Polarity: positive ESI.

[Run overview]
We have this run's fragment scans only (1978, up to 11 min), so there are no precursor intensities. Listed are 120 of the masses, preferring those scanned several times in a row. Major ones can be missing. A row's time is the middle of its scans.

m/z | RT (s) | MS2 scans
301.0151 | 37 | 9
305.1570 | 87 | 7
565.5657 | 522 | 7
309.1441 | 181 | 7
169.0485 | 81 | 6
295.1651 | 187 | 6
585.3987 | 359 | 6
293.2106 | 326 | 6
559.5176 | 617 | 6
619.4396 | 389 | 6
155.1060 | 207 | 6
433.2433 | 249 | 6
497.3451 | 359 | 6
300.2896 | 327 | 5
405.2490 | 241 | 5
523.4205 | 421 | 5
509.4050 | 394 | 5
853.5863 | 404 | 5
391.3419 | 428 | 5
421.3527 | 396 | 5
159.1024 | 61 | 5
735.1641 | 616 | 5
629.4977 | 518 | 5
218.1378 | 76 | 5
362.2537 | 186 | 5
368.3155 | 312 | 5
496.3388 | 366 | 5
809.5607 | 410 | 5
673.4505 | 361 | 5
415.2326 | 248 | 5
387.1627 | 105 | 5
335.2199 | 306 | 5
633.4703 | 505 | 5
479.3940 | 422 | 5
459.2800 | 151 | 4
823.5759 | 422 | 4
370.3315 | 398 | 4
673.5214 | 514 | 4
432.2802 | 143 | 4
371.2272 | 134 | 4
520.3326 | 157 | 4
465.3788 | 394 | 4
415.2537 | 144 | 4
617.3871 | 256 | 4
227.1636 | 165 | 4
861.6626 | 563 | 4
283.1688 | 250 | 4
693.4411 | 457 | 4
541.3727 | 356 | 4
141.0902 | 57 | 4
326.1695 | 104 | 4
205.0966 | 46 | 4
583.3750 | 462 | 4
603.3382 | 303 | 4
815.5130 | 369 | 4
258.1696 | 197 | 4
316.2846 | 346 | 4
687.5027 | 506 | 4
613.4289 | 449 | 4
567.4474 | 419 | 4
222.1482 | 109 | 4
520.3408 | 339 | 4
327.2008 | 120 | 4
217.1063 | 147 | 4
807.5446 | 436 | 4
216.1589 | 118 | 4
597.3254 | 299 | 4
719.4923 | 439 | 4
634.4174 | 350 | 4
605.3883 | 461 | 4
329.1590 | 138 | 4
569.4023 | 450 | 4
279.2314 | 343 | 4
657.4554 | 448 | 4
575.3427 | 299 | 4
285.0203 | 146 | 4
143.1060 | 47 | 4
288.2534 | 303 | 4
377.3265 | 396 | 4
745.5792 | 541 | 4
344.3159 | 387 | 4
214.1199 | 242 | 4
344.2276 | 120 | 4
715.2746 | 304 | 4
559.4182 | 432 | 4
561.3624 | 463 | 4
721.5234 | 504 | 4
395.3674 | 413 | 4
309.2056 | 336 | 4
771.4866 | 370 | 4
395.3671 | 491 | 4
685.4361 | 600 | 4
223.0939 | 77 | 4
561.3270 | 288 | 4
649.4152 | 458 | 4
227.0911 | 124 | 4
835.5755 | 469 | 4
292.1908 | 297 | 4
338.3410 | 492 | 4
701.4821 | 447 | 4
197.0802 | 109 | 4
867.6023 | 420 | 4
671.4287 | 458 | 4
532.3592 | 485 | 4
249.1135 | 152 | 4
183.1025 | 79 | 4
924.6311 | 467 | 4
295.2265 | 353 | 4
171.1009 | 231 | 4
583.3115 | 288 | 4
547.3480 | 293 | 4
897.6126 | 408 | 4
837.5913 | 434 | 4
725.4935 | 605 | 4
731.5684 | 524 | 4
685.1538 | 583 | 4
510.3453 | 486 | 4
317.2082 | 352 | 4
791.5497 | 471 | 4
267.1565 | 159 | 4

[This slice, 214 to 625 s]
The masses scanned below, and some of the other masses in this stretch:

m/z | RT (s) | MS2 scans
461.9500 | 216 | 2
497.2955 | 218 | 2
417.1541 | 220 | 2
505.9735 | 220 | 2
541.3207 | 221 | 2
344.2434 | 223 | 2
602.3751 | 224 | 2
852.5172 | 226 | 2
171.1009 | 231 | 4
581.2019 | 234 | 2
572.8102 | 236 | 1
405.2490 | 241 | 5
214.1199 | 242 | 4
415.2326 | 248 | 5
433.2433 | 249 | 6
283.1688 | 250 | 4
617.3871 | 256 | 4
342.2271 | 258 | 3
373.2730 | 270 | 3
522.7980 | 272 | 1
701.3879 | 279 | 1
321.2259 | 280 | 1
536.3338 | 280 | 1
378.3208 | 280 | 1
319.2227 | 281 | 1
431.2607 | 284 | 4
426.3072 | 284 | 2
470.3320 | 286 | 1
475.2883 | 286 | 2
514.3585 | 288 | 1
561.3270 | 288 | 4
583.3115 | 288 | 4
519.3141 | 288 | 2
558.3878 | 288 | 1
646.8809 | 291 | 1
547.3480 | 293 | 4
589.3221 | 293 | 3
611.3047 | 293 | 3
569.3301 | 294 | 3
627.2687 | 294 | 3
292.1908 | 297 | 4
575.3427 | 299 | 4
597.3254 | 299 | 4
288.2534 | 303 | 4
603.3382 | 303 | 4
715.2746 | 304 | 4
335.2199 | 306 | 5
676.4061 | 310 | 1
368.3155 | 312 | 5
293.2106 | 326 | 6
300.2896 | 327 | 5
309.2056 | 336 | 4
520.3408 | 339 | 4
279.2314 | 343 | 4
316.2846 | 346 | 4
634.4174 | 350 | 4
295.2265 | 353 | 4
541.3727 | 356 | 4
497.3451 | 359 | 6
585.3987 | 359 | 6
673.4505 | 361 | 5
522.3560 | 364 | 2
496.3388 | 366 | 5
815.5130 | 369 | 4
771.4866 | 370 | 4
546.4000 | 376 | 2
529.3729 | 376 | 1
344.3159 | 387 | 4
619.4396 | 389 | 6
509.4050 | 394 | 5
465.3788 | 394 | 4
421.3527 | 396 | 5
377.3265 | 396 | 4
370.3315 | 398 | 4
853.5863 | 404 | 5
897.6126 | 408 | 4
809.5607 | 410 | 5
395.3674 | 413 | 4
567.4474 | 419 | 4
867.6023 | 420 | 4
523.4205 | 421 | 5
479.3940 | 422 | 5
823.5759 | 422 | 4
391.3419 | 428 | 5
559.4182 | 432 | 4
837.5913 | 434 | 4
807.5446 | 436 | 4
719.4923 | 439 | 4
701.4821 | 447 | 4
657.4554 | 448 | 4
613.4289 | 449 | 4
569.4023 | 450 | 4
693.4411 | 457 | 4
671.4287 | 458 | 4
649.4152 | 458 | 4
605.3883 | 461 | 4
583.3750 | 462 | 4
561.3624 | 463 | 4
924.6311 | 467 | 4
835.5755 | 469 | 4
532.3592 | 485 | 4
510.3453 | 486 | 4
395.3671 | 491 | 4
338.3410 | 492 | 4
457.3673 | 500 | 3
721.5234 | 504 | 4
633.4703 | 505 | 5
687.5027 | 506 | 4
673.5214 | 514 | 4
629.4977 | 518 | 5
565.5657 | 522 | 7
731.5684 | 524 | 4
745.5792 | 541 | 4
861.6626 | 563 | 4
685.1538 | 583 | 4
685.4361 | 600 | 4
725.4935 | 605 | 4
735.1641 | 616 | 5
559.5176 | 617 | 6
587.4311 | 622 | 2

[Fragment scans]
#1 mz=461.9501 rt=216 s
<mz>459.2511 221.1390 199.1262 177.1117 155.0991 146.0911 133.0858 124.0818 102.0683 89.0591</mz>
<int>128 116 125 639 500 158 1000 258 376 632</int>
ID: Fragments with one fitting formula: 133.0858 C6H13O3+, 89.0591 C4H9O2+. Often a marker: 133.0858 (polyethylene glycol unit), 89.0591 (polyethylene glycol unit); isomers are possible.

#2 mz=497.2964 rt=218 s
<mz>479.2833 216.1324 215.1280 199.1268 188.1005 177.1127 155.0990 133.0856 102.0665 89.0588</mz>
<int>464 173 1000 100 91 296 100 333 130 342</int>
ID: Tentative composition C23H45O11+. This scan alone may not settle the call.
Peak assignments: 479.2833 C23H43O10+ (loss of H2O); 215.1280 C11H19O4+; 133.0856 C6H13O3+; 89.0588 C4H9O2+
Candidates for C23H44O11 [M+H]+, with the chance of each: 13% C#CCOCCOCCOCCOCCOCCOCCOCCOCCOCCOCCO; 87% none of these

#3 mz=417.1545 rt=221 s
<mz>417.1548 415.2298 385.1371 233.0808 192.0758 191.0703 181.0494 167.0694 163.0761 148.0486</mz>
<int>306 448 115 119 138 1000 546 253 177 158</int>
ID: Tentative composition C22H25O8+.
Peak assignments: 417.1548 C22H25O8+ precursor; 233.0808 C13H13O4+; 191.0703 C11H11O3+; 181.0494 C9H9O4+; 167.0694 C9H11O3+

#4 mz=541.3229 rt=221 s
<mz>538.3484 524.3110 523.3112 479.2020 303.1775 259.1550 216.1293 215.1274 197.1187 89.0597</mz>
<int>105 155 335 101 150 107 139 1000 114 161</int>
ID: Tentative composition C25H49O12+. This scan alone may not settle the call.
Peak assignments: 523.3112 C25H47O11+ (loss of H2O); 215.1274 C11H19O4+; 89.0597 C4H9O2+
Candidates for C25H48O12 [M+H]+, with the chance of each: 11% O=C(O)CCCCCCCC(=O)OCCOCCOCCOCCOCCOCCOCCOCCO (in silico); 89% none of these

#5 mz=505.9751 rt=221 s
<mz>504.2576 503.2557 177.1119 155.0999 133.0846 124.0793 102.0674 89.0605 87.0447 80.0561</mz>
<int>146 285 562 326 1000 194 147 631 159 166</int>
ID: No confident match or formula.

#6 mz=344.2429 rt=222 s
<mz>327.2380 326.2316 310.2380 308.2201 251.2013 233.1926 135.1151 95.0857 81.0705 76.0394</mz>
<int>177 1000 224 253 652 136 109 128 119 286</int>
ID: Ion C18H34NO5+, likely [M+H]+ of C18H33NO5; structure open.
Peak assignments: 326.2316 C18H32NO4+ (loss of H2O); 308.2201 C18H30NO3+ (loss of 2 H2O); 95.0857 C7H11+; 81.0705 C6H9+; 76.0394 C2H6NO2+
Candidates for C18H33NO5 [M+H]+, with the chance of each: 9% 16-(carboxymethylamino)-16-oxohexadecanoic acid, O=C(O)CCCCCCCCCCCCCCC(=O)NCC(=O)O (in silico); 8% O=C(O)CNC(=O)CCCCCCCCC(=O)CCCCCCO (in silico); 83% none of these

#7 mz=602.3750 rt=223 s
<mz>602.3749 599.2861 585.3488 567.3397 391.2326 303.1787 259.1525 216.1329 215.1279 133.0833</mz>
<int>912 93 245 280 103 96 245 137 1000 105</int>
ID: Ion C27H56NO13+, likely [M+NH4]+ of C27H52O13; structure open.
Peak assignments: 602.3749 C27H56NO13+ precursor; 585.3488 C27H53O13+ (loss of NH3); 303.1787 C15H27O6+; 259.1525 C13H23O5+; 215.1279 C11H19O4+
Candidates for C27H52O13 [M+NH4]+, with the chance of each: 19% O=C(O)CCCCCCCC(=O)OCCOCCOCCOCCOCCOCCOCCOCCOCCO (in silico); 81% none of these

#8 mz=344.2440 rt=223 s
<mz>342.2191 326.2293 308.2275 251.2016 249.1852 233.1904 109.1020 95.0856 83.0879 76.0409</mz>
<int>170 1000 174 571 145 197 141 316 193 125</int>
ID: Tentative composition C18H34NO5+.

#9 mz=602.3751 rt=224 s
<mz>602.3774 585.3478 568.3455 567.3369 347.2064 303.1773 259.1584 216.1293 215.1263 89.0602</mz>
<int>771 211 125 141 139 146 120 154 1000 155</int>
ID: Mass differences fit NH3 to 585.3478, H2O + NH3 to 567.3369. Fragments with one fitting formula: 89.0602 C4H9O2+. Often a marker: 89.0602 (polyethylene glycol unit); isomers are possible.

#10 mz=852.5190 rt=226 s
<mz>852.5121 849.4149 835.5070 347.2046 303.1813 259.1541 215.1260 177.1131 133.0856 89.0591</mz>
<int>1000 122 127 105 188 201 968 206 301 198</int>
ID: Fragments with one fitting formula: 133.0856 C6H13O3+, 89.0591 C4H9O2+. Often a marker: 133.0856 (polyethylene glycol unit), 89.0591 (polyethylene glycol unit); isomers are possible.

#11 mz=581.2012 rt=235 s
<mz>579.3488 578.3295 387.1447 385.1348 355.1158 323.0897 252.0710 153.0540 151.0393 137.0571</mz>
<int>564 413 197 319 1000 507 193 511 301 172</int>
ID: Fragments with one fitting formula: 153.0540 C8H9O3+.

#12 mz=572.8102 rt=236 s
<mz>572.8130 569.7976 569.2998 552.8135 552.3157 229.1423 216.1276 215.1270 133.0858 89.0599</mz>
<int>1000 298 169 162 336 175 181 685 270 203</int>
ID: Fragments with one fitting formula: 133.0858 C6H13O3+, 89.0599 C4H9O2+. Often a marker: 133.0858 (polyethylene glycol unit), 89.0599 (polyethylene glycol unit); isomers are possible.

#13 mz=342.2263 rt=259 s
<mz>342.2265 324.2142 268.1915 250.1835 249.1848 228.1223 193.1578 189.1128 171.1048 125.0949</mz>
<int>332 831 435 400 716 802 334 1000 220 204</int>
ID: Mass differences fit H2O to 324.2142.

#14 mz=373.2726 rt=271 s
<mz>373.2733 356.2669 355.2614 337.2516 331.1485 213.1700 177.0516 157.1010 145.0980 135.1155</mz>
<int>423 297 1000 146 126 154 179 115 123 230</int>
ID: Tentative composition C24H37O3+.
Peak assignments: 373.2733 C24H37O3+ precursor; 355.2614 C24H35O2+ (loss of H2O); 337.2516 C24H33O+ (loss of 2 H2O); 157.1010 C12H13+; 135.1155 C10H15+

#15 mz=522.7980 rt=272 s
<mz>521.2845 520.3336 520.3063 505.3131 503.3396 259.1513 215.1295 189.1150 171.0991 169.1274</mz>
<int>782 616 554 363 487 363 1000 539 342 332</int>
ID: No confident match or formula.

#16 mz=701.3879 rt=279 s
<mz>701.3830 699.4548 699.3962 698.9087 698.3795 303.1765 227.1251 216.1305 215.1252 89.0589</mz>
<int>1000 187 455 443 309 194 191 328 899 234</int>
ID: Fragments with one fitting formula: 89.0589 C4H9O2+. Often a marker: 89.0589 (polyethylene glycol unit); isomers are possible.

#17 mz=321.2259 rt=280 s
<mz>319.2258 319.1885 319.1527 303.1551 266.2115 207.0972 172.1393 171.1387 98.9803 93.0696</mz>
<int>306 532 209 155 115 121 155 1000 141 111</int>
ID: Tentative composition C16H33O6+. This scan alone may not settle the call. Much of the strong signal is not assigned to this ion.

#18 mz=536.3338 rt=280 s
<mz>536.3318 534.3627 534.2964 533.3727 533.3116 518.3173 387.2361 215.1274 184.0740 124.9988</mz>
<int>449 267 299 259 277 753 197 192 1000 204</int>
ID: Tentative composition C26H51NO8P+.

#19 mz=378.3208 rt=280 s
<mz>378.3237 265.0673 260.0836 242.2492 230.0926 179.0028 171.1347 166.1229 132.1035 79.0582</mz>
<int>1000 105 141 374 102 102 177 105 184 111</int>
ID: Fragments with one fitting formula: 166.1229 C10H16NO+.

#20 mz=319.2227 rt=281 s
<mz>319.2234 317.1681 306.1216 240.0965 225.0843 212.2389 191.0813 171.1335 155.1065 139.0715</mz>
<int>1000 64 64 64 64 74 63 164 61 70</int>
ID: Tentative composition C18H32NaO3+. This ion alone may not settle the call.

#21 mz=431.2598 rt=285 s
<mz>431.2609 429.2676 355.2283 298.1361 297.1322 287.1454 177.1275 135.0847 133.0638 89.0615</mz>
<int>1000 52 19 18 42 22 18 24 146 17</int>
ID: Unknown.

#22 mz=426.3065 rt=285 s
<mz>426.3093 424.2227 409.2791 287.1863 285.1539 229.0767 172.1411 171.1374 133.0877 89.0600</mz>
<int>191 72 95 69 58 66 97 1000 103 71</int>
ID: Ion C20H44NO8+, likely [M+NH4]+ of C20H40O8; structure open. This scan alone may not settle the call.
Peak assignments: 426.3093 C20H44NO8+ precursor; 409.2791 C20H41O8+ (loss of NH3); 285.1539 C11H25O8+; 171.1374 C10H19O2+; 89.0600 C4H9O2+
Candidates for C20H40O8 [M+NH4]+, with the chance of each: 29% CCCCCCCC(=O)OCCOCCOCCOCCOCCOCCO; 24% CCCCC(CC)C(=O)OCCOCCOCCOCCOCCOCCO; 47% none of these

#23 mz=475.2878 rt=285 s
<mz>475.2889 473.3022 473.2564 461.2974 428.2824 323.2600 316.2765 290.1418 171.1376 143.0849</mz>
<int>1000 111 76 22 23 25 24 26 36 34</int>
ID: Fragments with one fitting formula: 171.1376 C10H19O2+, 143.0849 C11H11+.

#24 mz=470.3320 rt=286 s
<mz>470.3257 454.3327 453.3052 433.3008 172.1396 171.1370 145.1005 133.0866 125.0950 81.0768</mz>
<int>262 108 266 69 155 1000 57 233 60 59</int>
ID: Ion C22H48NO9+, likely [M+NH4]+ of C22H44O9; structure open. This scan alone may not settle the call.
Peak assignments: 470.3257 C22H48NO9+ precursor; 453.3052 C22H45O9+ (loss of NH3); 171.1370 C10H19O2+; 145.1005 C11H13+; 133.0866 C6H13O3+; 125.0950 C8H13O+
Candidates for C22H44O9 [M+NH4]+, with the chance of each: 44% CCCCCCCC(=O)OCCOCCOCCOCCOCCOCCOCCO; 22% CCCCC(CC)C(=O)OCCOCCOCCOCCOCCOCCOCCO; 34% none of these

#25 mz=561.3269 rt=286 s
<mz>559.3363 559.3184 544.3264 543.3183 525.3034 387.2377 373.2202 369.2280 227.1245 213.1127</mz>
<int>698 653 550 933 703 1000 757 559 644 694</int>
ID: The ion is C28H49O11+. This scan alone may not settle the call.

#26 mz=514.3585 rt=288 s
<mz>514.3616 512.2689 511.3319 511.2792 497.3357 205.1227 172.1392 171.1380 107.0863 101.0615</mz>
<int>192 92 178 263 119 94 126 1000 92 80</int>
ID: Ion C24H52NO10+, likely [M+NH4]+ of C24H48O10; structure open. This scan alone may not settle the call.
Peak assignments: 514.3616 C24H52NO10+ precursor; 205.1227 C13H17O2+; 171.1380 C10H19O2+
Candidates for C24H48O10 [M+NH4]+, with the chance of each: 38% CCCCCCCC(=O)OCCOCCOCCOCCOCCOCCOCCOCCO; 21% CCCCC(CC)C(=O)OCCOCCOCCOCCOCCOCCOCCOCCO; 41% none of these

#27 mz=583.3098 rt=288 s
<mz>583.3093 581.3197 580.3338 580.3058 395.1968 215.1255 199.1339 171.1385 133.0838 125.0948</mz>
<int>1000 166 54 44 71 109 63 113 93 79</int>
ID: The ion is C28H48NaO11+. This ion alone may not settle the call.

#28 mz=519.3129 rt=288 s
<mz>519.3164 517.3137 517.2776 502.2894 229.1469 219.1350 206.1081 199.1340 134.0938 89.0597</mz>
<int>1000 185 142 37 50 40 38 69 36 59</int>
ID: Elutes with scan 26, and together they fit one molecule, C24H48O10, as [M+NH4]+ there and [M+Na]+ here. Going by this scan only: Fragments with one fitting formula: 89.0597 C4H9O2+. Often a marker: 89.0597 (polyethylene glycol unit); isomers are possible.

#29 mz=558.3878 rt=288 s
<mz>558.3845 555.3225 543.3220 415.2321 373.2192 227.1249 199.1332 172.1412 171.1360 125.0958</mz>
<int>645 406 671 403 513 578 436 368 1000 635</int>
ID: Tentative composition C26H56NO11+. This scan alone may not settle the call. Much of the strong signal is not assigned to this ion.

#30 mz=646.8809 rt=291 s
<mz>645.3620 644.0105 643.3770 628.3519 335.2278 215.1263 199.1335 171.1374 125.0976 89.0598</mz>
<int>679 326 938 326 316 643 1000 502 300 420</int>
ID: Fragments with one fitting formula: 171.1374 C10H19O2+, 89.0598 C4H9O2+. Often a marker: 89.0598 (polyethylene glycol unit); isomers are possible.

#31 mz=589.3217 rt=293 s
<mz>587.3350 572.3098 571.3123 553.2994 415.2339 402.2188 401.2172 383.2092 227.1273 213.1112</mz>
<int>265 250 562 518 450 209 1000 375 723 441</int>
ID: Tentative composition C29H49O12+.
Peak assignments: 571.3123 C29H47O11+ (loss of H2O); 553.2994 C29H45O10+ (loss of 2 H2O); 401.2172 C20H33O8+; 227.1273 C12H19O4+; 213.1112 C11H17O4+

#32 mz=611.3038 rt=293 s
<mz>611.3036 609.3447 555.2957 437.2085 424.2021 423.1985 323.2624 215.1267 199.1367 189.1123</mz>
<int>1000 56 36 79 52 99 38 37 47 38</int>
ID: The ion is C29H48NaO12+. This scan alone may not settle the call.

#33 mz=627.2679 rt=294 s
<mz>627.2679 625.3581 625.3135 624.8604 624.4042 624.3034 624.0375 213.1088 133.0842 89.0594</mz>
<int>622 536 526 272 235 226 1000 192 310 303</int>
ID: Fragments with one fitting formula: 89.0594 C4H9O2+. Often a marker: 89.0594 (polyethylene glycol unit); isomers are possible.

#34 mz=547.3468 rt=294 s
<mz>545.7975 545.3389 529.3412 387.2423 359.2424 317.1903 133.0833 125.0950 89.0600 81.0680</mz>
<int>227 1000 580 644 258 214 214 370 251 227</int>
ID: The ion is C28H51O10+. This scan alone may not settle the call. Much of the strong signal is not assigned to this ion.

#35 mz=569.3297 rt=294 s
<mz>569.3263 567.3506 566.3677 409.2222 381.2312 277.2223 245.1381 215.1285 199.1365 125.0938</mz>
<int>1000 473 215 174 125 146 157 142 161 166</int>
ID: Not annotated.

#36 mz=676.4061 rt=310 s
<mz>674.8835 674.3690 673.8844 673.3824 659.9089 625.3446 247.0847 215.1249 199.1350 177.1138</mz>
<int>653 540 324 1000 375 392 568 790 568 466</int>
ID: No annotation.

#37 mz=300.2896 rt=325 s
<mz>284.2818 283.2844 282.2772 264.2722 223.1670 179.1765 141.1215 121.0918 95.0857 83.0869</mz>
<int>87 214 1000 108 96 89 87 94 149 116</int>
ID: The ion is C18H38NO2+.
Peak assignments: 282.2772 C18H36NO+ (loss of H2O); 95.0857 C7H11+

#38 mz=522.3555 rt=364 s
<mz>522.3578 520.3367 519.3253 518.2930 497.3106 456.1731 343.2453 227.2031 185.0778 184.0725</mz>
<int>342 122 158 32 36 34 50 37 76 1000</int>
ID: The ion is C26H53NO7P+.
Peak assignments: 522.3578 C26H53NO7P+ precursor; 184.0725 C5H15NO4P+

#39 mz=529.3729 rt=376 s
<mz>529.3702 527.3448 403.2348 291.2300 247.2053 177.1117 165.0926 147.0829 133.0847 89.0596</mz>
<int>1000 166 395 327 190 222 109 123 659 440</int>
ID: The ion is C29H53O8+. This ion alone may not settle the call.
Peak assignments: 529.3702 C29H53O8+ precursor; 291.2300 C19H31O2+; 247.2053 C17H27O+

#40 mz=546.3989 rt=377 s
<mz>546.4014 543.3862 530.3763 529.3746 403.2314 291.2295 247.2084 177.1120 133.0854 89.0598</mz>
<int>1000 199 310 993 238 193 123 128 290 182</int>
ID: Tentative composition C29H56NO8+.
Peak assignments: 546.4014 C29H56NO8+ precursor; 529.3746 C29H53O8+ (loss of NH3); 403.2314 C20H35O8+
Candidates for C29H52O8 [M+NH4]+, with the chance of each: 38% CCCCCCCCCc1ccc(OCCOCCOCCOCCOCCOCCOCCO)cc1; 5% CCCCCCCCCc1ccccc1OCCOCCOCCOCCOCCOCCOCCO; 57% none of these

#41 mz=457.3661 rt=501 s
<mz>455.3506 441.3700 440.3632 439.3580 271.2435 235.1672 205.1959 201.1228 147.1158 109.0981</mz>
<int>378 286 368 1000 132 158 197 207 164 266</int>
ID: The ion is C30H49O3+.

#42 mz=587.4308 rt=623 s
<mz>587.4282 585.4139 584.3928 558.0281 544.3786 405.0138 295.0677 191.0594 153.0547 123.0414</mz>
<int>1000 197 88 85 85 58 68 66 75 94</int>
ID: Fragments with one fitting formula: 153.0547 C8H9O3+.

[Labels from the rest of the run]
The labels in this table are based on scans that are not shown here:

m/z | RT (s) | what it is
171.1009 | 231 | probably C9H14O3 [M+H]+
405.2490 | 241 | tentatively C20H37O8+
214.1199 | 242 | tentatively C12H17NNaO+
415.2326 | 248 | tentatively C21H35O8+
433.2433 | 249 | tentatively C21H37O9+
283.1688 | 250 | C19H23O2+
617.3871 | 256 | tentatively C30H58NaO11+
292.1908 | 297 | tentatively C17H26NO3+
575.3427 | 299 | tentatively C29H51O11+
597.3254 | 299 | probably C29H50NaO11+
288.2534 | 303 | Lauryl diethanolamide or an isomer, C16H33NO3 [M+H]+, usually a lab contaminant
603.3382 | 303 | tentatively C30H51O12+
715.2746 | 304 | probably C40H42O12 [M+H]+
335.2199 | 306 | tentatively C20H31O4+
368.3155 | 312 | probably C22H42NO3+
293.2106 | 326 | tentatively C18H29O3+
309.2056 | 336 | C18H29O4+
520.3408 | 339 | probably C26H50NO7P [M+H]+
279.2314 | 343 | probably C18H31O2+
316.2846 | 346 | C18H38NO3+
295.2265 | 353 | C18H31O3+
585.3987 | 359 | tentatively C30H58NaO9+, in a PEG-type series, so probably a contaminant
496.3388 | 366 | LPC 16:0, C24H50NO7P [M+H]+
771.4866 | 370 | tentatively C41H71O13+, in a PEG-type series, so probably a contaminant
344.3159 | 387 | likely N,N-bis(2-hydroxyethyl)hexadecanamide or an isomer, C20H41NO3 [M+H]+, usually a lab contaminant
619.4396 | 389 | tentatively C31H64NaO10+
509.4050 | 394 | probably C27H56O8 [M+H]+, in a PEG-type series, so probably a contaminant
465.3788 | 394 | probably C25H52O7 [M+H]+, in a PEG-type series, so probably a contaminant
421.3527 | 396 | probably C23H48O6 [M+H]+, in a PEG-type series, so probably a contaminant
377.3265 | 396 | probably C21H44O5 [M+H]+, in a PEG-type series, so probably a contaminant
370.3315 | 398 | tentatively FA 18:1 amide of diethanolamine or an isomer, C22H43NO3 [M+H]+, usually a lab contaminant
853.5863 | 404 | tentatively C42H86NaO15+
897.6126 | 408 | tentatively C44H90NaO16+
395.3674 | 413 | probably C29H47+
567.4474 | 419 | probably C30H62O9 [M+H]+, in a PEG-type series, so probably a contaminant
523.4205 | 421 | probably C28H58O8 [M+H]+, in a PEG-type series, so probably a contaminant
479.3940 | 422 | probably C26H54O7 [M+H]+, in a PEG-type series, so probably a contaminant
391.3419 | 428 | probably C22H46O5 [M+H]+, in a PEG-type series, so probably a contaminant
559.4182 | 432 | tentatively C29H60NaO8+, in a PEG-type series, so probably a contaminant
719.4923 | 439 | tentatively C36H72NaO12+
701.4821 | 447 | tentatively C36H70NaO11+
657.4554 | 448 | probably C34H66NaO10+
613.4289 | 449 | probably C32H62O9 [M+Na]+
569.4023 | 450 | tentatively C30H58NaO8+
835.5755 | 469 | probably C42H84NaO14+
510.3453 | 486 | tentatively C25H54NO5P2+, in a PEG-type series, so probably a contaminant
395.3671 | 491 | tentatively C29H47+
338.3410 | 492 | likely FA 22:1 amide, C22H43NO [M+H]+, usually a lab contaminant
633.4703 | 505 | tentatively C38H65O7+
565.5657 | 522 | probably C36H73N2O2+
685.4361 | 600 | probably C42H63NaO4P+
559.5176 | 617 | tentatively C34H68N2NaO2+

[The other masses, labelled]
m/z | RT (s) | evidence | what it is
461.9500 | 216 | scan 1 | unknown
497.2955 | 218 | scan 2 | tentatively C23H45O11+
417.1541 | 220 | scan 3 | tentatively C22H25O8+
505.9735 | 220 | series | likely an ethoxylated polymer, one of a series 44.026 Da apart in neutral mass
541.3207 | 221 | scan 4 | tentatively C25H49O12+
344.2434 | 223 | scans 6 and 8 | probably C18H33NO5 [M+H]+
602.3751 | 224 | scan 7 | probably C27H52O13 [M+NH4]+, in a PEG-type series, so probably a contaminant
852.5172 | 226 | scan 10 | unknown
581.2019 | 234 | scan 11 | unknown
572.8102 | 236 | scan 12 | unknown
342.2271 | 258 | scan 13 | unknown
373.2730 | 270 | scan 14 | tentatively C24H37O3+
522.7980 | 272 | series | likely an ethoxylated polymer, one of a series 44.026 Da apart in neutral mass
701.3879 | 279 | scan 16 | unknown
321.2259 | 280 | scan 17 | tentatively C16H33O6+ (the spectrum may be mixed)
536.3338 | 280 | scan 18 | tentatively C26H51NO8P+
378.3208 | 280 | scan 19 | unknown
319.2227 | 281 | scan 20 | tentatively C18H32NaO3+
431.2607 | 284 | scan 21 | unknown
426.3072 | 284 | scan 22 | probably C20H40O8 [M+NH4]+
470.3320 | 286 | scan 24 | probably C22H44O9 [M+NH4]+
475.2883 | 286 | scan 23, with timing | probably [M+Na]+ of the molecule that gives 470.3320 (C22H44O9)
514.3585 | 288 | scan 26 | probably C24H48O10 [M+NH4]+
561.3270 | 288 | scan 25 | probably C28H49O11+
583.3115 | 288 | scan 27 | probably C28H48NaO11+
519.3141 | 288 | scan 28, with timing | probably [M+Na]+ of the molecule that gives 514.3585 (C24H48O10)
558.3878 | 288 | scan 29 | tentatively C26H56NO11+ (the spectrum may be mixed)
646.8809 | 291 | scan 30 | unknown
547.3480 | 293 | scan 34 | probably C28H51O10+ (the spectrum may be mixed)
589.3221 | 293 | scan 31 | tentatively C29H49O12+
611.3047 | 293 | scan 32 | probably C29H48NaO12+
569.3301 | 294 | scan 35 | unknown
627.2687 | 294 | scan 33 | unknown
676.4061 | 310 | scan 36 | unknown
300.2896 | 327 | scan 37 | C18H38NO2+
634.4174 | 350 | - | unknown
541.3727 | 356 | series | likely an ethoxylated polymer, one of a series 44.026 Da apart in neutral mass
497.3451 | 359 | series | likely an ethoxylated polymer, one of a series 44.026 Da apart in neutral mass
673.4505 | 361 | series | likely an ethoxylated polymer, one of a series 44.026 Da apart in neutral mass
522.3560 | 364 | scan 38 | C26H53NO7P+
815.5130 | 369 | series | likely an ethoxylated polymer, one of a series 44.026 Da apart in neutral mass
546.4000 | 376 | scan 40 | tentatively C29H56NO8+, in a PEG-type series, so probably a contaminant
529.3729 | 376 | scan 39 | probably C29H53O8+
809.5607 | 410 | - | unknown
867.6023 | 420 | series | likely an ethoxylated polymer, one of a series 44.026 Da apart in neutral mass
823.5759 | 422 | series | likely an ethoxylated polymer, one of a series 44.026 Da apart in neutral mass
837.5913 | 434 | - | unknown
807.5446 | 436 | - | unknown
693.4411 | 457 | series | likely an ethoxylated polymer, one of a series 44.026 Da apart in neutral mass
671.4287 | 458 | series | likely an ethoxylated polymer, one of a series 44.026 Da apart in neutral mass
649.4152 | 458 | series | likely an ethoxylated polymer, one of a series 44.026 Da apart in neutral mass
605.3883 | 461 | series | likely an ethoxylated polymer, one of a series 44.026 Da apart in neutral mass
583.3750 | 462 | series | likely an ethoxylated polymer, one of a series 44.026 Da apart in neutral mass
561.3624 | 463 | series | likely an ethoxylated polymer, one of a series 44.026 Da apart in neutral mass
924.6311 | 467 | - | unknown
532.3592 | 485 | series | likely an ethoxylated polymer, one of a series 44.026 Da apart in neutral mass
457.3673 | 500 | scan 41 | probably C30H49O3+
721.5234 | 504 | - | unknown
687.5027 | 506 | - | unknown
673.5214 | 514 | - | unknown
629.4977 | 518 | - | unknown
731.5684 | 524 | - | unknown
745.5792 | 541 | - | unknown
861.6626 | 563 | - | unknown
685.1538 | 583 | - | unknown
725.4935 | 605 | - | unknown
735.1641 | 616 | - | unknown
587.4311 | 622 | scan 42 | unknown

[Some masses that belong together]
- At 286 s, 2 masses probably come from one molecule, C22H44O9: 470.3320 [M+NH4]+ and 475.2883 [M+Na]+.
- At 288 s, 2 masses probably come from one molecule, C24H48O10: 514.3585 [M+NH4]+ and 519.3141 [M+Na]+.